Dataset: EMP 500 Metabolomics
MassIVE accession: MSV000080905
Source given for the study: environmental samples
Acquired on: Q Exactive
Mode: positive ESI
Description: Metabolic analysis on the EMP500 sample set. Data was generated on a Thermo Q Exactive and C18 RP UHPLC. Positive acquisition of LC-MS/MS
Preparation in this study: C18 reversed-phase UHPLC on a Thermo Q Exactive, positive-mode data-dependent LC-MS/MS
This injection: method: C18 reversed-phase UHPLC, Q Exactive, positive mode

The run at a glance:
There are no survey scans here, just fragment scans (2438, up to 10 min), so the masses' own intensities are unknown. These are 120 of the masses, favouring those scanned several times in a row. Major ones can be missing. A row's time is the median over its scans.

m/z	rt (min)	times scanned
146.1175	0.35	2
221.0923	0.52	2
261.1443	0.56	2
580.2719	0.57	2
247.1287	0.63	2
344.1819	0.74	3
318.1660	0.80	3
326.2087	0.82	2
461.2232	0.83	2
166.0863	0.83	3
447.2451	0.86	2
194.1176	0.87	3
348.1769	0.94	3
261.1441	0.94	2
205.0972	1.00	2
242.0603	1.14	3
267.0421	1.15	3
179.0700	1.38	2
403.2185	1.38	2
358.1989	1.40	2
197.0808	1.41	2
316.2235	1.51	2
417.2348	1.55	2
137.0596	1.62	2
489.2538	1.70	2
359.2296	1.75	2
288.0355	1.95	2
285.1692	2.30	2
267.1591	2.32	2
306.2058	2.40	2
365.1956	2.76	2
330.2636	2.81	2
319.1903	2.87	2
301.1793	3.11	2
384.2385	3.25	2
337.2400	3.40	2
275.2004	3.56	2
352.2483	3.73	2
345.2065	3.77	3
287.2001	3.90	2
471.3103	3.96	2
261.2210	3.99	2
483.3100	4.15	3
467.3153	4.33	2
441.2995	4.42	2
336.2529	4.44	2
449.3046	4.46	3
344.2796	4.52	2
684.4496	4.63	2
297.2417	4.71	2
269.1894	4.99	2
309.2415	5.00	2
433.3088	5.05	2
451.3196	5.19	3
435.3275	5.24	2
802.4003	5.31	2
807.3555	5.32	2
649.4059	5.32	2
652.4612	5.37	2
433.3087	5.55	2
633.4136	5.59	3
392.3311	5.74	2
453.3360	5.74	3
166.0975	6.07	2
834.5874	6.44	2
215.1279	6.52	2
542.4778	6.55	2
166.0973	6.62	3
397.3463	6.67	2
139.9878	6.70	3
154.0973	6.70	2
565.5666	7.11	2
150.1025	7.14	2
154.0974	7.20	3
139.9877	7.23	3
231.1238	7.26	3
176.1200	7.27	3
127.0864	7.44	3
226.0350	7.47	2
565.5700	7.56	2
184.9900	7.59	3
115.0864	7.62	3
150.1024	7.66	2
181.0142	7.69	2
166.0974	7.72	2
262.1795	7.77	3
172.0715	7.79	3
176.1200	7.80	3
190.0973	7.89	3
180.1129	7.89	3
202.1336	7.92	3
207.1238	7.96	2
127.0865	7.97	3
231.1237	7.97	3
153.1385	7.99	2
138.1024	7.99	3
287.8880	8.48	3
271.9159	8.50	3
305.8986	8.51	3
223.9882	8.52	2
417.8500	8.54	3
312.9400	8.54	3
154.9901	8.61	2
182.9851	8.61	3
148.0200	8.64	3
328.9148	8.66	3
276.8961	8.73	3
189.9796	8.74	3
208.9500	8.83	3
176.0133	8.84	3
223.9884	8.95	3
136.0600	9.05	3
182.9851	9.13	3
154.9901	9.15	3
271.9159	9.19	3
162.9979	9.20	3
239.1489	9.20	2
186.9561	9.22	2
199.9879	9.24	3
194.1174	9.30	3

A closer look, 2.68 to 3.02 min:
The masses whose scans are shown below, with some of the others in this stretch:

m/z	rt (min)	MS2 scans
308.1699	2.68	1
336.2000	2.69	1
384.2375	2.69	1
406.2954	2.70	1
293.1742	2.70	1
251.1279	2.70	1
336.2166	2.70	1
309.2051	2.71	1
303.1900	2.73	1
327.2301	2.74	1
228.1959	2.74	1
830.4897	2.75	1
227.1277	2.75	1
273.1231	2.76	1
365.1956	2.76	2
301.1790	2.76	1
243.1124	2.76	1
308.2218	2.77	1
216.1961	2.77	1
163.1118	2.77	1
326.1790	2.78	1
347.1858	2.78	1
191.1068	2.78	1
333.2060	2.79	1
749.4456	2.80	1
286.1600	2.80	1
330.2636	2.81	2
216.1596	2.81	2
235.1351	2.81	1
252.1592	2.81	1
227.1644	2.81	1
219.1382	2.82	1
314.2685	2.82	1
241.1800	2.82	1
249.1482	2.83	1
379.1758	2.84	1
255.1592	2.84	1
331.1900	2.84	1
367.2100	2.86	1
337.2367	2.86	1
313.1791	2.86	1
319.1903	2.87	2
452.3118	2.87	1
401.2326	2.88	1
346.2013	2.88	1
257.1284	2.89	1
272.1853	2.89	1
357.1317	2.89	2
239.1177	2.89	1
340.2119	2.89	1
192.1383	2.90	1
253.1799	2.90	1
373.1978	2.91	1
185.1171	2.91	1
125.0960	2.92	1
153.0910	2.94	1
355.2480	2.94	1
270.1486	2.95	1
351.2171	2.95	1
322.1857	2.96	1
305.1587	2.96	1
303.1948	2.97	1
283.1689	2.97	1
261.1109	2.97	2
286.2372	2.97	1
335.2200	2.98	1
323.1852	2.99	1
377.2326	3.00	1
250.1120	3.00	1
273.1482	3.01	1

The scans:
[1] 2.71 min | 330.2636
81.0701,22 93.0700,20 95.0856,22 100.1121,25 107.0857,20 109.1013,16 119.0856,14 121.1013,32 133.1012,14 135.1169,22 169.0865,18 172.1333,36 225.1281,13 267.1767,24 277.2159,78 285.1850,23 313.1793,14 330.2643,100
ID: Best ion formula, uncertain: C18H36NO4+. Confidence 0.83.
Peak formulas, by exact mass: 81.0701: C6H9+ | 93.0700: C7H9+ | 95.0856: C7H11+ | 100.1121: C6H14N+ | 107.0857: C8H11+ | 109.1013: C8H13+ | 119.0856: C9H11+ | 169.0865: C9H13O3+ | 172.1333: C9H18NO2+ loss of C9H18O2 | 277.2159: C18H29O2+ loss of 2 H2O + NH3 | 330.2643: C18H36NO4+ (precursor)

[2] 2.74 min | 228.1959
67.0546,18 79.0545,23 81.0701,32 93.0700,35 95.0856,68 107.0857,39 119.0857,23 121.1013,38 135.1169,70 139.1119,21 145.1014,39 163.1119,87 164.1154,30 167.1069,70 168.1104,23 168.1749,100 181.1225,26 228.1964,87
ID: Best ion formula, uncertain: C13H26NO2+. Confidence 0.79.
Peak formulas, by exact mass: 67.0546: C5H7+ loss of C8H19NO2 | 79.0545: C6H7+ | 81.0701: C6H9+ loss of C7H17NO2 | 93.0700: C7H9+ | 95.0856: C7H11+ loss of C6H15NO2 | 107.0857: C8H11+ | 119.0857: C9H11+ | 139.1119: C9H15O+ loss of C4H11NO | 168.1749: C11H22N+ loss of C2H4O2 | 228.1964: C13H26NO2+ (precursor)

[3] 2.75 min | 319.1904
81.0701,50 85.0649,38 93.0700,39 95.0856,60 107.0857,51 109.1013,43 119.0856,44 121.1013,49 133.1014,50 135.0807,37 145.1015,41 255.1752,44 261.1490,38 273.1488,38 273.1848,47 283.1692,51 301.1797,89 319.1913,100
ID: Level 3: related to the [M+H]+ ion of parthenolide, C=C1C(=O)OC2C1CCC(C)=CCCC1(C)OC21, with +C4H6O (+70.0419 Da). That gives C19H26O4 ([M+H]+). The scaffold is a hypothesis.
Peak formulas, by exact mass: 81.0701: C6H9+ | 93.0700: C7H9+ | 95.0856: C7H11+ | 107.0857: C8H11+ | 109.1013: C8H13+ | 119.0856: C9H11+ | 255.1752: C18H23O+ loss of CH2O2 + H2O | 261.1490: C16H21O3+ loss of C3H6O | 273.1488: C17H21O3+ loss of C2H6O | 273.1848: C18H25O2+ loss of CH2O2 | 283.1692: C19H23O2+ loss of 2 H2O | 301.1797: C19H25O3+ loss of H2O | 319.1913: C19H27O4+ (precursor)

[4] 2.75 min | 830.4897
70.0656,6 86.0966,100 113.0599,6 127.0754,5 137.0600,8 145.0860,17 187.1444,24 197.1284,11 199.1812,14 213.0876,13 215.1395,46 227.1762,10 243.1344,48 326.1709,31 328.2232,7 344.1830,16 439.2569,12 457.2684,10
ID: Small ions: 113.0599 C6H9O2+, 86.0966 C5H12N+, 70.0656 C4H8N+. Possible markers: 86.0966 (leucine or isoleucine immonium).

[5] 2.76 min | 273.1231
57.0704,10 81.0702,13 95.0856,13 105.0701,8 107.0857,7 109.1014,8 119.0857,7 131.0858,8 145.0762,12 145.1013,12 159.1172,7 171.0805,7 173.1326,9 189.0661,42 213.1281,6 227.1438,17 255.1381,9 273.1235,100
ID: Small ions: 173.1326 C13H17+, 145.0762 C9H9N2+, 131.0858 C10H11+, 119.0857 C9H11+, 109.1014 C8H13+, 107.0857 C8H11+, 105.0701 C8H9+, 95.0856 C7H11+, 81.0702 C6H9+, 57.0704 C4H9+.

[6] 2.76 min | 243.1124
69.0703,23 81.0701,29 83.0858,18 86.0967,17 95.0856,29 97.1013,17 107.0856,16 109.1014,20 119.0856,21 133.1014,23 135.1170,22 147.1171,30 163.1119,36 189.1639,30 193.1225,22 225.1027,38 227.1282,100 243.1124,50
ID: Precursor loses H2O to 225.1027. Small ions: 119.0856 C9H11+, 109.1014 C8H13+, 107.0856 C8H11+, 97.1013 C7H13+, 95.0856 C7H11+, 86.0967 C5H12N+, 83.0858 C6H11+, 81.0701 C6H9+, 69.0703 C5H9+. Possible markers: 86.0967 (leucine or isoleucine immonium).

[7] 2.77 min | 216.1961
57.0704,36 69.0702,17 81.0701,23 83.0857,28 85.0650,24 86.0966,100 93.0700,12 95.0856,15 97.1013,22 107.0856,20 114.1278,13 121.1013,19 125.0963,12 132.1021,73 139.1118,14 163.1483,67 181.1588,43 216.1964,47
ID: Ion formula C12H26NO2+; adduct and structure open. Confidence 1.00.
Peak formulas, by exact mass: 57.0704: C4H9+ loss of C8H17NO2 | 69.0702: C5H9+ loss of C7H17NO2 | 81.0701: C6H9+ | 83.0857: C6H11+ loss of C6H15NO2 | 85.0650: C5H9O+ loss of C7H17NO | 86.0966: C5H12N+ loss of C7H14O2 | 93.0700: C7H9+ | 95.0856: C7H11+ | 97.1013: C7H13+ loss of C5H13NO2 | 107.0856: C8H11+ | 114.1278: C7H16N+ loss of C5H10O2 | 132.1021: C6H14NO2+ loss of C6H12 | 139.1118: C9H15O+ | 163.1483: C12H19+ loss of 2 H2O + NH3 | 181.1588: C12H21O+ loss of H2O + NH3 | 216.1964: C12H26NO2+ (precursor)

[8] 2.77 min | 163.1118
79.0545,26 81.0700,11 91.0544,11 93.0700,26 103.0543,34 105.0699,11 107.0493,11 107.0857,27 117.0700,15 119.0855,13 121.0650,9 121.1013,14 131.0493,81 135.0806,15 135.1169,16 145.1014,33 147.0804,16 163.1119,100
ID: Ion formula C11H15O+; adduct and structure open. Confidence 1.00.
Peak formulas, by exact mass: 79.0545: C6H7+ loss of C5H8O | 81.0700: C6H9+ loss of C5H6O | 91.0544: C7H7+ loss of C4H8O | 93.0700: C7H9+ loss of C4H6O | 103.0543: C8H7+ loss of C3H8O | 105.0699: C8H9+ loss of C3H6O | 107.0493: C7H7O+ loss of C4H8 | 107.0857: C8H11+ loss of C3H4O | 117.0700: C9H9+ loss of C2H6O | 119.0855: C9H11+ loss of C2H4O | 121.0650: C8H9O+ loss of C3H6 | 135.0806: C9H11O+ loss of C2H4 | 147.0804: C10H11O+ loss of CH4 | 163.1119: C11H15O+ (precursor)

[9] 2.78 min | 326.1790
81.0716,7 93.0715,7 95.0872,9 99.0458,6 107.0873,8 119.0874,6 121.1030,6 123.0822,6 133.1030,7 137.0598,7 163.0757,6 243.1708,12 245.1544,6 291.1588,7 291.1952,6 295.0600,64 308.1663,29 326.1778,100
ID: Unassigned.

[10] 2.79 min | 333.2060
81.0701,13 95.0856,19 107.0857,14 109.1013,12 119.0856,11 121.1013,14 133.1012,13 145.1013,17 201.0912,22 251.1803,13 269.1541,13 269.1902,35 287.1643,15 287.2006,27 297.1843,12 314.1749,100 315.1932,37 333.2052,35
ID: Ion C20H29O4+, likely [M+H]+ of C20H28O4; structure open. Confidence 0.92.
Possible structures for C20H28O4 [M+H]+ (probability): C=C1CCC2C(C)(CO)C(O)CCC2(C)C1C=CC1=CCOC1=O (9%) | C=C1C(=O)OC23CCC4C(C)(C(=O)O)CCCC4(C)C2CCC1C3 (3%) | Inonotolide C, CC12CCOC1C1=CC3OC(=O)C4(C)CCCC(C)(C34)C1(O)CC2 (3%) | other (85%)
Peak formulas, by exact mass: 81.0701: C6H9+ | 95.0856: C7H11+ | 107.0857: C8H11+ | 109.1013: C8H13+ | 119.0856: C9H11+ | 201.0912: C13H13O2+ loss of C7H16O2 | 251.1803: C19H23+ | 269.1541: C18H21O2+ | 269.1902: C19H25O+ loss of CH2O2 + H2O | 287.1643: C18H23O3+ loss of C2H6O | 287.2006: C19H27O2+ loss of CH2O2 | 297.1843: C20H25O2+ loss of 2 H2O | 333.2052: C20H29O4+ (precursor)

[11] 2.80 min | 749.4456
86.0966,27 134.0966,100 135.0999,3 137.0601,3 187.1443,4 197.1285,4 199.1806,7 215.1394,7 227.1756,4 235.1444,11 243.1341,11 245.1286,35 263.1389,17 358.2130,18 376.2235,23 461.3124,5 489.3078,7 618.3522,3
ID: Ion C37H61N6O10+, likely [M+H]+ of C37H60N6O10; structure open. Confidence 0.89.
Peak formulas, by exact mass: 86.0966: C5H12N+ | 134.0966: C9H12N+ | 187.1443: C9H19N2O2+ | 199.1806: C11H23N2O+ | 215.1394: C10H19N2O3+ | 235.1444: C13H19N2O2+ | 245.1286: C14H17N2O2+ | 263.1389: C14H19N2O3+ | 358.2130: C20H28N3O3+ | 376.2235: C20H30N3O4+

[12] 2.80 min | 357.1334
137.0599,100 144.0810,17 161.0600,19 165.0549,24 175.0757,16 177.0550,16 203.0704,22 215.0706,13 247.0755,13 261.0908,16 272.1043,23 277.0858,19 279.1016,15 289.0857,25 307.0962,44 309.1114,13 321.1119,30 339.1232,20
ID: Ion formula C20H21O6+; adduct and structure open. Confidence 1.00.
Peak formulas, by exact mass: 137.0599: C8H9O2+ | 161.0600: C10H9O2+ loss of C10H12O4 | 165.0549: C9H9O3+ loss of C11H12O3 | 175.0757: C11H11O2+ loss of C9H10O4 | 177.0550: C10H9O3+ loss of C10H12O3 | 203.0704: C12H11O3+ loss of C8H10O3 | 215.0706: C13H11O3+ loss of C7H10O3 | 247.0755: C17H11O2+ | 261.0908: C18H13O2+ | 272.1043: C16H16O4+• | 277.0858: C18H13O3+ | 279.1016: C18H15O3+ loss of C2H6O3 | 289.0857: C19H13O3+ | 307.0962: C19H15O4+ | 309.1114: C19H17O4+ loss of CH4O2 | 321.1119: C20H17O4+ loss of 2 H2O | 339.1232: C20H19O5+ loss of H2O

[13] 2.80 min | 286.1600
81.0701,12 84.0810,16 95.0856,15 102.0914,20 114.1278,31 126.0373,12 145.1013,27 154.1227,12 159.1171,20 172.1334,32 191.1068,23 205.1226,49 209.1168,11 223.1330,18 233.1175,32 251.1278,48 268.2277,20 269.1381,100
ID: Small ions: 114.1278 C7H16N+, 102.0914 C5H12NO+, 95.0856 C7H11+, 84.0810 C5H10N+, 81.0701 C6H9+. Possible markers: 84.0810 (lysine or pipecolate immonium).

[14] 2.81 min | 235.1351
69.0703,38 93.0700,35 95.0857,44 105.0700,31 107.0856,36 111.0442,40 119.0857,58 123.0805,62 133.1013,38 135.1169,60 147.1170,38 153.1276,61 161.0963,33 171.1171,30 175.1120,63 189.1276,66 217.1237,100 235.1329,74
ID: Precursor loses H2O to 217.1237. Small ions: 171.1171 C13H15+, 153.1276 C10H17O+, 69.0703 C5H9+.

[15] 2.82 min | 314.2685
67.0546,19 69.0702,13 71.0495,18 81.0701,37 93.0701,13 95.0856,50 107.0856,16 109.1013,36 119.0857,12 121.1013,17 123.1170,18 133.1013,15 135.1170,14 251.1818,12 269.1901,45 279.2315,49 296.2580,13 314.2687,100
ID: Ion formula C18H36NO3+; adduct and structure open. Confidence 1.00.
Peak formulas, by exact mass: 67.0546: C5H7+ | 69.0702: C5H9+ | 71.0495: C4H7O+ | 81.0701: C6H9+ | 93.0701: C7H9+ | 95.0856: C7H11+ | 107.0856: C8H11+ | 109.1013: C8H13+ | 119.0857: C9H11+ | 123.1170: C9H15+ loss of C9H21NO3 | 279.2315: C18H31O2+ loss of H2O + NH3 | 296.2580: C18H34NO2+ loss of H2O | 314.2687: C18H36NO3+ (precursor)

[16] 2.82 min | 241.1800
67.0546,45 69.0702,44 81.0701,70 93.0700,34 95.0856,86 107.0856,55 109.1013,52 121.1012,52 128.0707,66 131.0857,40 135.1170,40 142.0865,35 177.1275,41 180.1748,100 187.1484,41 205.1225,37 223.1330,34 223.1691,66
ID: Ion C14H25O3+, likely [M+H]+ of C14H24O3; structure open. Confidence 0.90.
Peak formulas, by exact mass: 67.0546: C5H7+ loss of C9H18O3 | 69.0702: C5H9+ loss of C9H16O3 | 81.0701: C6H9+ loss of C8H16O3 | 93.0700: C7H9+ loss of C7H16O3 | 95.0856: C7H11+ loss of C7H14O3 | 107.0856: C8H11+ loss of C6H14O3 | 109.1013: C8H13+ loss of C6H12O3 | 131.0857: C10H11+ | 177.1275: C12H17O+ | 187.1484: C14H19+ loss of 3 H2O | 223.1691: C14H23O2+ loss of H2O

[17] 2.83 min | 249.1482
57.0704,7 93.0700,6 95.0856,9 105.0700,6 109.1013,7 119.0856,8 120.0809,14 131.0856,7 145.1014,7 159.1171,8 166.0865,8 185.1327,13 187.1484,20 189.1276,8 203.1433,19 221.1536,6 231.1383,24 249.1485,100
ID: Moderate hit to parthenolide, C=C1C(=O)OC2C1CCC(C)=CCCC1(C)OC21; C15H20O3 as [M+H]+. The formula is firmer than the structure. Ambiguous: Damsin (C=C1C(=O)OC2C1CCC(C)C1CCC(=O)C12C) fits too. Belongs to Lipids and lipid-like molecules > Prenol lipids.
Peak formulas, by exact mass: 93.0700: C7H9+ loss of C8H12O3 | 95.0856: C7H11+ loss of C8H10O3 | 105.0700: C8H9+ loss of C7H12O3 | 109.1013: C8H13+ loss of C7H8O3 | 119.0856: C9H11+ loss of C6H10O3 | 131.0856: C10H11+ loss of C5H10O3 | 185.1327: C14H17+ loss of CH2O2 + H2O | 187.1484: C14H19+ loss of CH2O3 | 189.1276: C13H17O+ loss of C2H4O2 | 203.1433: C14H19O+ loss of CH2O2 | 231.1383: C15H19O2+ loss of H2O | 249.1485: C15H21O3+ (precursor)

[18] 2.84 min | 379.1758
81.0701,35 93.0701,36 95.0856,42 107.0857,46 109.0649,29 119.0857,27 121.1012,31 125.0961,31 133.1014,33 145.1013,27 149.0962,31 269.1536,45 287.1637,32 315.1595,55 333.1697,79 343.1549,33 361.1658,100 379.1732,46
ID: Ion C20H27O7+, likely [M+H]+ of C20H26O7; structure open. A better scan would help confirm this. Confidence 0.81.
Peak formulas, by exact mass: 81.0701: C6H9+ | 93.0701: C7H9+ | 95.0856: C7H11+ | 107.0857: C8H11+ | 109.0649: C7H9O+ | 119.0857: C9H11+ | 125.0961: C8H13O+ | 149.0962: C10H13O+ | 269.1536: C18H21O2+ loss of C2H6O5 | 287.1637: C18H23O3+ loss of C2H4O4 | 315.1595: C19H23O4+ loss of CH2O2 + H2O | 333.1697: C19H25O5+ loss of CH2O2 | 343.1549: C20H23O5+ loss of 2 H2O | 361.1658: C20H25O6+ loss of H2O | 379.1732: C20H27O7+ (precursor)

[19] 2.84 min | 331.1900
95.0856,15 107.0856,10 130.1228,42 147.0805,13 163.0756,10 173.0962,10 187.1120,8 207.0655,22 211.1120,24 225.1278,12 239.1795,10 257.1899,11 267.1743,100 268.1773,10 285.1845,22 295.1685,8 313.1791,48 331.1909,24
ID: Ion C20H27O4+, likely [M+H]+ of C20H26O4; structure open. Confidence 0.81.
Peak formulas, by exact mass: 95.0856: C7H11+ | 107.0856: C8H11+ | 147.0805: C10H11O+ loss of C10H16O3 | 163.0756: C10H11O2+ loss of C10H16O2 | 173.0962: C12H13O+ loss of C8H14O3 | 187.1120: C13H15O+ loss of C7H12O3 | 207.0655: C11H11O4+ loss of C9H16 | 211.1120: C15H15O+ loss of C5H12O3 | 225.1278: C16H17O+ loss of C4H10O3 | 239.1795: C18H23+ loss of C2H4O4 | 257.1899: C18H25O+ loss of C2H2O3 | 267.1743: C19H23O+ loss of CH2O2 + H2O | 285.1845: C19H25O2+ loss of CH2O2 | 295.1685: C20H23O2+ loss of 2 H2O | 313.1791: C20H25O3+ loss of H2O | 331.1909: C20H27O4+ (precursor)

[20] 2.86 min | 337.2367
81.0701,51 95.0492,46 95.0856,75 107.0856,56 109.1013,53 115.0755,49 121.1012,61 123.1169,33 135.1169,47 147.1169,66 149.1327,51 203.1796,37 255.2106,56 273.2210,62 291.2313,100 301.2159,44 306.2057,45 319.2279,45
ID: Ion formula C20H33O4+; adduct and structure open. Confidence 1.00.
Peak formulas, by exact mass: 81.0701: C6H9+ | 95.0492: C6H7O+ | 95.0856: C7H11+ | 107.0856: C8H11+ | 109.1013: C8H13+ | 115.0755: C6H11O2+ | 123.1169: C9H15+ | 149.1327: C11H17+ loss of C9H16O4 | 203.1796: C15H23+ loss of C5H10O4 | 255.2106: C19H27+ | 273.2210: C19H29O+ loss of CH2O2 + H2O | 291.2313: C19H31O2+ loss of CH2O2 | 301.2159: C20H29O2+ loss of 2 H2O | 319.2279: C20H31O3+ loss of H2O

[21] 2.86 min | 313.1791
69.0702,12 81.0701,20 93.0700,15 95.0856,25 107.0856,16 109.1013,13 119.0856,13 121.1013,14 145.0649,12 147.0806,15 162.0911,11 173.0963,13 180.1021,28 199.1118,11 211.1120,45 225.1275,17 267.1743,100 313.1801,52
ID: Ion formula C20H25O3+; adduct and structure open. Confidence 1.00.
Peak formulas, by exact mass: 69.0702: C5H9+ | 81.0701: C6H9+ | 93.0700: C7H9+ | 95.0856: C7H11+ | 107.0856: C8H11+ | 109.1013: C8H13+ | 119.0856: C9H11+ loss of C11H14O3 | 145.0649: C10H9O+ loss of C10H16O2 | 147.0806: C10H11O+ loss of C10H14O2 | 173.0963: C12H13O+ loss of C8H12O2 | 199.1118: C14H15O+ loss of C6H10O2 | 211.1120: C15H15O+ loss of C5H10O2 | 225.1275: C16H17O+ loss of C4H8O2 | 267.1743: C19H23O+ loss of CH2O2 | 313.1801: C20H25O3+ (precursor)

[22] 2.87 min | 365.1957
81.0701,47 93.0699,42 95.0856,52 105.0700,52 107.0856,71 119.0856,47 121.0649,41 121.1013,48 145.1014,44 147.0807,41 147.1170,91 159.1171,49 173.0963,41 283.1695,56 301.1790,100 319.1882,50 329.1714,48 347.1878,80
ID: Precursor loses CH2O2 + H2O to 301.1790. Small ions: 119.0856 C9H11+, 107.0856 C8H11+, 105.0700 C8H9+, 95.0856 C7H11+, 93.0699 C7H9+, 81.0701 C6H9+.

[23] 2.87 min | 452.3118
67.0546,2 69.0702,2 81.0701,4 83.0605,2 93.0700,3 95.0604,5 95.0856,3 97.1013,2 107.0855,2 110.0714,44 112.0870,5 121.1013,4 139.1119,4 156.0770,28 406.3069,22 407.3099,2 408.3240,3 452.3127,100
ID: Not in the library, but it fragments like C16:0 N-Acyl Histidine (CCCCCCCCCCCCCCCC(=O)NC(Cc1c[nH]cn1)C(=O)O) offset by +58.0055 = +C2H2O2. Formula C24H41N3O5, [M+H]+. The link is tentative.
Peak formulas, by exact mass: 81.0701: C6H9+ | 83.0605: C4H7N2+ | 93.0700: C7H9+ | 95.0604: C5H7N2+ | 95.0856: C7H11+ | 97.1013: C7H13+ | 107.0855: C8H11+ | 110.0714: C5H8N3+ | 139.1119: C9H15O+ | 156.0770: C6H10N3O2+ | 406.3069: C23H40N3O3+ loss of CH2O2 | 452.3127: C24H42N3O5+ (precursor)

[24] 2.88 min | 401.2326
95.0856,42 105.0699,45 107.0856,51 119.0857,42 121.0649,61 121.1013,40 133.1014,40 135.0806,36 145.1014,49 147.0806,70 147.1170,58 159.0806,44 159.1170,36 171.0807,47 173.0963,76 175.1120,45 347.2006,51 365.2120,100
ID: Best ion formula, uncertain: C24H33O5+. Confidence 0.81.
Peak formulas, by exact mass: 95.0856: C7H11+ | 105.0699: C8H9+ | 107.0856: C8H11+ | 119.0857: C9H11+ | 121.0649: C8H9O+ | 135.0806: C9H11O+ | 147.0806: C10H11O+ | 159.0806: C11H11O+ | 171.0807: C12H11O+ | 173.0963: C12H13O+ | 175.1120: C12H15O+ | 347.2006: C24H27O2+ loss of 3 H2O | 365.2120: C24H29O3+ loss of 2 H2O

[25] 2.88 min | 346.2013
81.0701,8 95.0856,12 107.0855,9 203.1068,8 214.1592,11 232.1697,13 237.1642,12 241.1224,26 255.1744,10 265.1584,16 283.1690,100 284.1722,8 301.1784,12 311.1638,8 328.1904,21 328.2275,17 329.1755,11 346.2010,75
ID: Ion formula C20H28NO4+; adduct and structure open. Confidence 0.99.
Peak formulas, by exact mass: 81.0701: C6H9+ | 95.0856: C7H11+ | 107.0855: C8H11+ | 203.1068: C13H15O2+ loss of C7H13NO2 | 214.1592: C15H20N+ loss of C5H8O4 | 232.1697: C15H22NO+ loss of C5H6O3 | 237.1642: C18H21+ loss of C2H7NO4 | 241.1224: C16H17O2+ loss of C4H11NO2 | 255.1744: C18H23O+ loss of C2H5NO3 | 265.1584: C19H21O+ | 283.1690: C19H23O2+ loss of CH5NO2 | 301.1784: C19H25O3+ loss of CH3NO | 311.1638: C20H23O3+ loss of H2O + NH3 | 328.1904: C20H26NO3+ loss of H2O | 329.1755: C20H25O4+ loss of NH3 | 346.2010: C20H28NO4+ (precursor)

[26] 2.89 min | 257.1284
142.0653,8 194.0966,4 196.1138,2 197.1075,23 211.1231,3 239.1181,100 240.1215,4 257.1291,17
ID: Ion formula C15H17N2O2+; adduct and structure open. Confidence 1.00.
Peak formulas, by exact mass: 142.0653: C10H8N+ loss of C5H9NO2 | 197.1075: C13H13N2+ loss of C2H4O2 | 239.1181: C15H15N2O+ loss of H2O | 257.1291: C15H17N2O2+ (precursor)

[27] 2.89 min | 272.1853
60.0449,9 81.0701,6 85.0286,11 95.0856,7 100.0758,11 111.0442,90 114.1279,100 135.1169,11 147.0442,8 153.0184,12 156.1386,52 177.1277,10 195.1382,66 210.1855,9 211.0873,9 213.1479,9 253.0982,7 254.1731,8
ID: Ion formula C14H26NO4+; adduct and structure open. Confidence 0.98.
Peak formulas, by exact mass: 60.0449: C2H6NO+ | 81.0701: C6H9+ loss of C8H17NO4 | 85.0286: C4H5O2+ loss of C10H21NO2 | 95.0856: C7H11+ loss of C7H15NO4 | 100.0758: C5H10NO+ loss of C9H16O3 | 111.0442: C6H7O2+ loss of C8H19NO2 | 114.1279: C7H16N+ loss of C7H10O4 | 147.0442: C9H7O2+ | 156.1386: C9H18NO+ loss of C5H8O3 | 177.1277: C12H17O+ | 195.1382: C12H19O2+ loss of C2H7NO2 | 210.1855: C13H24NO+ loss of CH2O3 | 213.1479: C12H21O3+ loss of C2H5NO

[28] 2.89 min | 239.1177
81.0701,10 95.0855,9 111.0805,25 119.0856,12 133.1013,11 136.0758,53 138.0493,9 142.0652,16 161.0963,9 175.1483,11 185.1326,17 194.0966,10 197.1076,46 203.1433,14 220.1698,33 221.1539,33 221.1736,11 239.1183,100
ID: Best ion formula, uncertain: C15H15N2O+. Confidence 0.53.
Peak formulas, by exact mass: 81.0701: C6H9+ loss of C9H6N2O | 95.0855: C7H11+ loss of C8H4N2O | 111.0805: C7H11O+ loss of C8H4N2 | 119.0856: C9H11+ loss of C6H4N2O | 136.0758: C8H10NO+ loss of C7H5N | 142.0652: C10H8N+ loss of C5H7NO | 161.0963: C11H13O+ loss of C4H2N2 | 194.0966: C14H12N+ loss of CH3NO | 197.1076: C13H13N2+ loss of C2H2O | 239.1183: C15H15N2O+ (precursor)

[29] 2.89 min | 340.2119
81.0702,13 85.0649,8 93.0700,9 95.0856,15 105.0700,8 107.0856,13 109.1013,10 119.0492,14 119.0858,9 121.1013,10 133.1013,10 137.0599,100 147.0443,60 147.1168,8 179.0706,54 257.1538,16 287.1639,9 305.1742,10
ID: Best ion formula, uncertain: C18H30NO5+. Confidence 0.77.
Peak formulas, by exact mass: 81.0702: C6H9+ | 85.0649: C5H9O+ | 93.0700: C7H9+ | 95.0856: C7H11+ | 105.0700: C8H9+ | 107.0856: C8H11+ | 109.1013: C8H13+ | 119.0492: C8H7O+ | 119.0858: C9H11+ | 137.0599: C8H9O2+ | 147.0443: C9H7O2+ | 179.0706: C10H11O3+ loss of C8H19NO2 | 257.1538: C17H21O2+ | 287.1639: C18H23O3+ loss of 2 H2O + NH3 | 305.1742: C18H25O4+ loss of H2O + NH3

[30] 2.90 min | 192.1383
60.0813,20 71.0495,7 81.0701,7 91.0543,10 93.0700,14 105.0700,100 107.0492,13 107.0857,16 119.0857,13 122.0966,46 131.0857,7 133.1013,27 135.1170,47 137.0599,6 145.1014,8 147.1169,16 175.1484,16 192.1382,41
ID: Ion C12H18NO+, likely [M+H]+ of C12H17NO; structure open. Confidence 0.93.
Peak formulas, by exact mass: 60.0813: C3H10N+ loss of C9H8O | 71.0495: C4H7O+ loss of C8H11N | 81.0701: C6H9+ loss of C6H9NO | 91.0543: C7H7+ loss of C5H11NO | 93.0700: C7H9+ loss of C5H9NO | 105.0700: C8H9+ loss of C4H9NO | 107.0492: C7H7O+ loss of C5H11N | 107.0857: C8H11+ loss of C4H7NO | 119.0857: C9H11+ loss of C3H7NO | 122.0966: C8H12N+ loss of C4H6O | 131.0857: C10H11+ loss of C2H7NO | 192.1382: C12H18NO+ (precursor)

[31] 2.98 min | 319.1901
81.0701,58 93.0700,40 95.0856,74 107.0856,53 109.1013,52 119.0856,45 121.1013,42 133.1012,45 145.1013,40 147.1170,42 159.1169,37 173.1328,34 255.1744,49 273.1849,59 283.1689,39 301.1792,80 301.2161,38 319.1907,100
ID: Ion formula C19H27O4+; adduct and structure open. Confidence 1.00.
Peak formulas, by exact mass: 81.0701: C6H9+ | 93.0700: C7H9+ | 95.0856: C7H11+ | 107.0856: C8H11+ | 109.1013: C8H13+ | 119.0856: C9H11+ | 173.1328: C13H17+ loss of C6H10O4 | 255.1744: C18H23O+ loss of CH2O2 + H2O | 273.1849: C18H25O2+ loss of CH2O2 | 283.1689: C19H23O2+ loss of 2 H2O | 301.1792: C19H25O3+ loss of H2O | 319.1907: C19H27O4+ (precursor)

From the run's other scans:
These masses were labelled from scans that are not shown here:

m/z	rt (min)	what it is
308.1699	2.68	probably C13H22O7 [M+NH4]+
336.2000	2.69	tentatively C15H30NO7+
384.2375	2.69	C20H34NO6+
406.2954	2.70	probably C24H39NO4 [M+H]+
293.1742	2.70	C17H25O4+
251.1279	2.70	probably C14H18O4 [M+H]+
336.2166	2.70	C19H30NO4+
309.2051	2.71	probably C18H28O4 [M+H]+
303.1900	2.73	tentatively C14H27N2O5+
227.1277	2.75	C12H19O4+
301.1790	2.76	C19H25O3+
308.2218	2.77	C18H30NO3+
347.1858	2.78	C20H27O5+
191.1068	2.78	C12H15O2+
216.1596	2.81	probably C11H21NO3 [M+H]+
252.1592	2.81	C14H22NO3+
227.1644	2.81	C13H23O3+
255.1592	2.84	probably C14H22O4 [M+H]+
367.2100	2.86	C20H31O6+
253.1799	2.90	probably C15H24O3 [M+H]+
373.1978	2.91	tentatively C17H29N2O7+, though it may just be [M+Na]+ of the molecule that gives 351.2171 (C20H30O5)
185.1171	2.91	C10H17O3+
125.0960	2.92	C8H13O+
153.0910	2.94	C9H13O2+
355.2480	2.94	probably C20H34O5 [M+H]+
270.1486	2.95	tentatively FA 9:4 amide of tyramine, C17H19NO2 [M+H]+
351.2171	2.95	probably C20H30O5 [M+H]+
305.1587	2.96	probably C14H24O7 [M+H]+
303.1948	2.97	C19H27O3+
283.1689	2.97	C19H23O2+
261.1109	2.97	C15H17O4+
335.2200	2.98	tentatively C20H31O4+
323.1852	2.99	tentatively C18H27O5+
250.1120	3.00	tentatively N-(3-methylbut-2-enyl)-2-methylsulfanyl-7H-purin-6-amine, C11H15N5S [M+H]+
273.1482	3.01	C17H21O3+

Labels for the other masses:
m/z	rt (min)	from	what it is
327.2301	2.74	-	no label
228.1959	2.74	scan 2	tentatively C13H26NO2+
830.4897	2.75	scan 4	no label
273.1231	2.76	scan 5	no label
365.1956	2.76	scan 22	no label
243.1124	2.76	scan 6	no label
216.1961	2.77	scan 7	C12H26NO2+
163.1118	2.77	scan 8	C11H15O+
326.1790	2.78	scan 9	no label
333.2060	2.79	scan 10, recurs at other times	probably C20H28O4 [M+H]+ (perhaps background, or a peak's tail)
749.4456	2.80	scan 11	probably C37H60N6O10 [M+H]+
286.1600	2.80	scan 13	no label
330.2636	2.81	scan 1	tentatively C18H36NO4+
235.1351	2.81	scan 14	no label
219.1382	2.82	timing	probably [M+H-2H2O]+ of the molecule that gives 255.1592 (C14H22O4)
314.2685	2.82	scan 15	C18H36NO3+
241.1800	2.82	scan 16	probably C14H24O3 [M+H]+
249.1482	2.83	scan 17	tentatively parthenolide or an isomer, C15H20O3 [M+H]+
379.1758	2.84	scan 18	probably C20H26O7 [M+H]+
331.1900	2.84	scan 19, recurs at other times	probably C20H26O4 [M+H]+ (perhaps background, or a peak's tail)
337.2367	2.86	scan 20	C20H33O4+
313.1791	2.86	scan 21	C20H25O3+
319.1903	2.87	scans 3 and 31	probably C19H26O4 [M+H]+
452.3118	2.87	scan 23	probably C24H41N3O5 [M+H]+
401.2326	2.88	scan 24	tentatively C24H33O5+
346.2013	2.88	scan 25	C20H28NO4+
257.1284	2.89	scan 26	C15H17N2O2+
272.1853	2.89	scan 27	C14H26NO4+
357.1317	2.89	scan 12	C20H21O6+
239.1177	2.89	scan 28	tentatively C15H15N2O+
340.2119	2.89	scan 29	tentatively C18H30NO5+
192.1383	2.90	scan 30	probably C12H17NO [M+H]+
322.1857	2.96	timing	probably [M+NH4]+ of the molecule that gives 305.1587 (C14H24O7)
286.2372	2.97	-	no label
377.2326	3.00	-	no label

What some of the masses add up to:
- At 2.84 min, 2 masses probably come from one molecule, C14H22O4: 255.1592 [M+H]+ and 219.1382 [M+H-2H2O]+.
- At 2.96 min, 2 masses probably come from one molecule, C14H24O7: 305.1587 [M+H]+ and 322.1857 [M+NH4]+.